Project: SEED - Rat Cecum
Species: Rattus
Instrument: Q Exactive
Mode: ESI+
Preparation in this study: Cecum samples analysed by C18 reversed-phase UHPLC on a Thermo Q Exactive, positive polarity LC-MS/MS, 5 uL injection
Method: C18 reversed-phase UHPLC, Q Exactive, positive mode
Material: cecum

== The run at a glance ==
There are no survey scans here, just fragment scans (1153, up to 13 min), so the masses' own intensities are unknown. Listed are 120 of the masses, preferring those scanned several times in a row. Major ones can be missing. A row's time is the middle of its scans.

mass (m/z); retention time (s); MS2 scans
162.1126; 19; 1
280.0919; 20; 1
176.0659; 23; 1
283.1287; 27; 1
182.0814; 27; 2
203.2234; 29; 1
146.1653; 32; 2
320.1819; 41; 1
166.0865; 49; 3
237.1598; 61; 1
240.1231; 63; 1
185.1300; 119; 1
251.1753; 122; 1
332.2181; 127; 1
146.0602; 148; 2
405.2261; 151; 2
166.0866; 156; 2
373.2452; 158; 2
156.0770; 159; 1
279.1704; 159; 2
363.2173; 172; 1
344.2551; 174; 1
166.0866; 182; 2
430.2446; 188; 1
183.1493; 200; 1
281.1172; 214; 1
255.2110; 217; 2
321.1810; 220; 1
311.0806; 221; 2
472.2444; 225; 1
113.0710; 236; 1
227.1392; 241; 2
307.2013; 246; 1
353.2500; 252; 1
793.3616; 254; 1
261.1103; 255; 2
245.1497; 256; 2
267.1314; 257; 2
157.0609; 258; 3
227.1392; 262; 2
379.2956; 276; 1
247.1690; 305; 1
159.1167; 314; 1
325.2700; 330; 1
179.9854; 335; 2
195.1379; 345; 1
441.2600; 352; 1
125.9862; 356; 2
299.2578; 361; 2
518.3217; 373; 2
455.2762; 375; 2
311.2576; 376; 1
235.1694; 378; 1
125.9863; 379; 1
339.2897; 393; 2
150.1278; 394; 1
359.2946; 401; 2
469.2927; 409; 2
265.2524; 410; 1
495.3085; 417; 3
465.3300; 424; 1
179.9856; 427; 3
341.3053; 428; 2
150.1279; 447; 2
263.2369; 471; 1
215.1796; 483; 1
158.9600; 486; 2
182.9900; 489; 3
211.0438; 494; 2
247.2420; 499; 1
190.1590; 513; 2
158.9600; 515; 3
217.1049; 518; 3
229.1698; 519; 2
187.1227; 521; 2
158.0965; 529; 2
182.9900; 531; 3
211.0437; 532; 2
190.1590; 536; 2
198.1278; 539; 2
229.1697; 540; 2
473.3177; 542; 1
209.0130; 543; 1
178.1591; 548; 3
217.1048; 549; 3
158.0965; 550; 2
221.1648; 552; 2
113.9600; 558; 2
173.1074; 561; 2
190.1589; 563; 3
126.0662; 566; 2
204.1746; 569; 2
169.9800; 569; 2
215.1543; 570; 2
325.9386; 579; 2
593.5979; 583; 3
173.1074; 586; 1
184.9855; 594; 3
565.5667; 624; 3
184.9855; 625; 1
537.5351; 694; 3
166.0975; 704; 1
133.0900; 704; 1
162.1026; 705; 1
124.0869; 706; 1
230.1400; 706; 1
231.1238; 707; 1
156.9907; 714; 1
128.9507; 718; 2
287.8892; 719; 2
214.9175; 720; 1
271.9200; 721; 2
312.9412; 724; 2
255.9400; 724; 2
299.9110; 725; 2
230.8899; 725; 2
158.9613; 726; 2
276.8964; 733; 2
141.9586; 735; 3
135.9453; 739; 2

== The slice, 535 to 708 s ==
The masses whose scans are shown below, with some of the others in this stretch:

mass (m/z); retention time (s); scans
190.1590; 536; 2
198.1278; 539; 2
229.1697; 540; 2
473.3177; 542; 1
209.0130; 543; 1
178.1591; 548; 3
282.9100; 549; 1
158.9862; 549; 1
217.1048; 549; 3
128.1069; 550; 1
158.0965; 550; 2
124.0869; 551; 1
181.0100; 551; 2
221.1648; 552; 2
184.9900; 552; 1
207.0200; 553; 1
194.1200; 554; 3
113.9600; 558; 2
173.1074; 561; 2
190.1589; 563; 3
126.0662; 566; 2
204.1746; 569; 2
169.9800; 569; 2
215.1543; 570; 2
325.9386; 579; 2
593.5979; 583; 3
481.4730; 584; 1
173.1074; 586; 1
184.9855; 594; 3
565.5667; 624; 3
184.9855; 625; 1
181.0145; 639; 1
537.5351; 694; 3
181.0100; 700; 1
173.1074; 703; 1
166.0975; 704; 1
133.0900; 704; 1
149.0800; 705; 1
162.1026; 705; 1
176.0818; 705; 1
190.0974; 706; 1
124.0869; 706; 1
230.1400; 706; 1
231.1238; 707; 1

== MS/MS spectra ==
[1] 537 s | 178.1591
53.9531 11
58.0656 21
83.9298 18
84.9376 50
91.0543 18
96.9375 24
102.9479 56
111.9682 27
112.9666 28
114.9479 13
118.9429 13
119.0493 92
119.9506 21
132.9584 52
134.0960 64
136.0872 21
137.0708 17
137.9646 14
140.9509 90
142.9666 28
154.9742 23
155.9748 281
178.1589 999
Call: Composition C12H20N+; not identified further. This scan alone may not settle the call.

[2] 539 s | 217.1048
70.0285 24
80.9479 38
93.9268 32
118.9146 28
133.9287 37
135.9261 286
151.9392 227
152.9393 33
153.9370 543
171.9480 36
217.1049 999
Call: Reads as inorganic or metal-containing ion. Estimated probability 0.80.

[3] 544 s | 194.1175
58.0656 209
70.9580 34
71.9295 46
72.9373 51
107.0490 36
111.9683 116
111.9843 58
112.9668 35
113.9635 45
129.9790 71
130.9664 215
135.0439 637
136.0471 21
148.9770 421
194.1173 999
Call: Ion C11H16NO2+, likely [M]+ of C11H16NO2; structure open. Estimated probability 0.72.
Structure candidates for C11H16NO2 [M]+, most likely first:
  (4-carboxyphenyl)methyl-trimethylazanium, C[N+](C)(C)Cc1ccc(C(=O)O)cc1 (0.53)
  none of these (0.47)
Annotated peaks:
  194.1173 precursor
  135.0439 C8H7O2+ loss of C3H9N
  107.0490 C7H7O+ loss of C4H9NO
  58.0656 C3H8N+ loss of C8H8O2

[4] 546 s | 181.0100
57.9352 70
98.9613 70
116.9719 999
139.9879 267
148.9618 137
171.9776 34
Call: Reads as inorganic or metal-containing ion. Estimated probability 0.80.

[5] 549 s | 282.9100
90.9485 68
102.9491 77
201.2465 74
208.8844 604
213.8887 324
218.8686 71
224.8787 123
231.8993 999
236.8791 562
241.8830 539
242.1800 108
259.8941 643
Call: Reads as inorganic or metal-containing ion. Estimated probability 0.80.

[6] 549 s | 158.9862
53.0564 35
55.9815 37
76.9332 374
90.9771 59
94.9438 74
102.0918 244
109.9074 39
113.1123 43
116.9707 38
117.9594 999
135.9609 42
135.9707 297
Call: Reads as inorganic or metal-containing ion. Estimated probability 0.80.

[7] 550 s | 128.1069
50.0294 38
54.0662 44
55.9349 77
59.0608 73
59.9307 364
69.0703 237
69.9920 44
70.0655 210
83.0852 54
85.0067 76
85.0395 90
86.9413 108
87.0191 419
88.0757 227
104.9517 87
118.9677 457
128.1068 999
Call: Tentative composition C7H14NO+.

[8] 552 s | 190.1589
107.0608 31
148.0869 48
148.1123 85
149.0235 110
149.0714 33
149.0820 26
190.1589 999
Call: Composition C13H20N+; not identified further. This scan alone may not settle the call.

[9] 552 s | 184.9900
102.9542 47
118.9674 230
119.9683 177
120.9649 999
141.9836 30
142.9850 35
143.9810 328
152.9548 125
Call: Reads as inorganic or metal-containing ion. Estimated probability 0.80.

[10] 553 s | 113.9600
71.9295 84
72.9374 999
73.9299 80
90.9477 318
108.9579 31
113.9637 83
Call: Reads as inorganic or metal-containing ion. Estimated probability 0.80.

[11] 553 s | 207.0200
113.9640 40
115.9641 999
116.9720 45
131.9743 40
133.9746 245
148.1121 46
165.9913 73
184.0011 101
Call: Reads as inorganic or metal-containing ion. This scan alone may not settle the call. Estimated probability 0.78.

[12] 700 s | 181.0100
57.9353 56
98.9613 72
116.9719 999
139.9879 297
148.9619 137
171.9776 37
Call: Reads as inorganic or metal-containing ion. Estimated probability 0.80.

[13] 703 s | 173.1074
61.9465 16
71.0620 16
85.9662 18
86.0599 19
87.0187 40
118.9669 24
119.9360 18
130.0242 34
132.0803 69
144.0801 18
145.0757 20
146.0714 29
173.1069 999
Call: Tentative composition C11H13N2+. This scan alone may not settle the call.

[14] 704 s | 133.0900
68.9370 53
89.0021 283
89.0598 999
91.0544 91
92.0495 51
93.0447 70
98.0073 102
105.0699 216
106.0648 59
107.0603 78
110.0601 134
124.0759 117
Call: Small ions: 106.0648 C7H8N+, 105.0699 C8H9+, 92.0495 C6H6N+, 91.0544 C7H7+.

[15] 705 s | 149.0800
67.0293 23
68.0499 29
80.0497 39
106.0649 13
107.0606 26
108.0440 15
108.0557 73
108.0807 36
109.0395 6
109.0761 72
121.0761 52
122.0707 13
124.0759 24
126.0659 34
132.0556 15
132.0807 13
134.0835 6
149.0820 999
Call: Small ions: 122.0707 C6H8N3+, 106.0649 C7H8N+, 80.0497 C5H6N+, 68.0499 C4H6N+, 67.0293 C3H3N2+.

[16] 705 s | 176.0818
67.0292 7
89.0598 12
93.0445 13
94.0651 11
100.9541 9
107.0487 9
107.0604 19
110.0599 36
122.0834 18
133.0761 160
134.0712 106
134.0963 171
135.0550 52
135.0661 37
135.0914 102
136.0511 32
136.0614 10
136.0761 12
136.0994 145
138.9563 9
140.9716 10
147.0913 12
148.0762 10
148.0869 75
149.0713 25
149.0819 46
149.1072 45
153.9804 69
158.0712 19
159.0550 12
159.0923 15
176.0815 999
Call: Composition C9H10N3O+; not identified further.

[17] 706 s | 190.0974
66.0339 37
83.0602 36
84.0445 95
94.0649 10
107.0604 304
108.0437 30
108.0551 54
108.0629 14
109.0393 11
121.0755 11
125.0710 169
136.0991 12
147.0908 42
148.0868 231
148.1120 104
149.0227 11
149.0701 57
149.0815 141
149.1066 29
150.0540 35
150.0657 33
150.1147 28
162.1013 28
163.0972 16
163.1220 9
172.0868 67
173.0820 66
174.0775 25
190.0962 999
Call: Ion C10H12N3O+, likely [M+H]+ of C10H11N3O; structure open. Estimated probability 0.76.
Structure candidates for C10H11N3O [M+H]+, most likely first:
  Cc1cc(C)n2c(=O)cc(C)nc2n1 (in silico) (0.10)
  none of these (0.90)
Annotated peaks:
  190.0962 precursor
  172.0868 C10H10N3+ loss of H2O
  150.0657 C7H8N3O+ loss of C3H4
  149.0701 C8H9N2O+ loss of C2H3N
  148.0868 C8H10N3+ loss of C2H2O
  147.0908 C9H11N2+ loss of HNCO
  125.0710 C6H9N2O+ loss of C4H3N
  108.0551 C5H6N3+ loss of C5H6O
  108.0437 C6H6NO+ loss of C4H6N2
  107.0604 C6H7N2+ loss of C4H5NO
  84.0445 C4H6NO+ loss of C6H6N2
  83.0602 C4H7N2+ loss of C6H5NO
  66.0339 C4H4N+ loss of C6H8N2O

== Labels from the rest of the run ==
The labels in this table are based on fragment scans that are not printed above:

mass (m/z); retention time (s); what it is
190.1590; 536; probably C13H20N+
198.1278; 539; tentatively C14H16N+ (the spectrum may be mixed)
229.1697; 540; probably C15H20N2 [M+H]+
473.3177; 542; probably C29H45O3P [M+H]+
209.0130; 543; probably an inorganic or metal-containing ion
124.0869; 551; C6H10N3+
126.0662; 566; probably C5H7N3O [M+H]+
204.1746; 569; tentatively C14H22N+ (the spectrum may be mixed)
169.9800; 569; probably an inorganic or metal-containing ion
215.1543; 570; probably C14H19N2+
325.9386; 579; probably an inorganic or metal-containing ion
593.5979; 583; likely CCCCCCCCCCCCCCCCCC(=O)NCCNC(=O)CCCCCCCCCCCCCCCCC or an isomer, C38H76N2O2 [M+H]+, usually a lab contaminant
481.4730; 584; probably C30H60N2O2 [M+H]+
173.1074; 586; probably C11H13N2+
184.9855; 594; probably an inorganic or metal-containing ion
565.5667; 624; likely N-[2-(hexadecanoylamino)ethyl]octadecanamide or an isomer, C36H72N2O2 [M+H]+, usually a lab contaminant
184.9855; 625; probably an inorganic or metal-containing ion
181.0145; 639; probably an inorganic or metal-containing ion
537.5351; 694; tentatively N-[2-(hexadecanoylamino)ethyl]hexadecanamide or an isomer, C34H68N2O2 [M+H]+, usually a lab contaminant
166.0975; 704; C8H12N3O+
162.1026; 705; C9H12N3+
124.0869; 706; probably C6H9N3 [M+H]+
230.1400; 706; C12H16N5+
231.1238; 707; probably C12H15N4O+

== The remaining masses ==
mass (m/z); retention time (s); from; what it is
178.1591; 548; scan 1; probably C12H20N+
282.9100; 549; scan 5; probably an inorganic or metal-containing ion
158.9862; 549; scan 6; probably an inorganic or metal-containing ion
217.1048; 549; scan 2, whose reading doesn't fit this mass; unknown
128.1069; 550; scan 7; tentatively C7H14NO+
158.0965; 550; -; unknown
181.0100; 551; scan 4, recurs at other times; probably an inorganic or metal-containing ion (perhaps background, or a peak's tail)
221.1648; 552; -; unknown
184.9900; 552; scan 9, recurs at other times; probably an inorganic or metal-containing ion (perhaps background, or a peak's tail)
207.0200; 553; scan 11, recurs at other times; probably an inorganic or metal-containing ion (perhaps background, or a peak's tail)
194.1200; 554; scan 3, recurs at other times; probably C11H16NO2 [M]+ (perhaps background, or a peak's tail)
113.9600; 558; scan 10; probably an inorganic or metal-containing ion
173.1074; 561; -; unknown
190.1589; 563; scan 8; probably C13H20N+
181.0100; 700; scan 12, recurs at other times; probably an inorganic or metal-containing ion (perhaps background, or a peak's tail)
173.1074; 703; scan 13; tentatively C11H13N2+
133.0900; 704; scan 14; unknown
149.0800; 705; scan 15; unknown
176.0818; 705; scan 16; probably C9H10N3O+
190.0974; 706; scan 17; probably C10H11N3O [M+H]+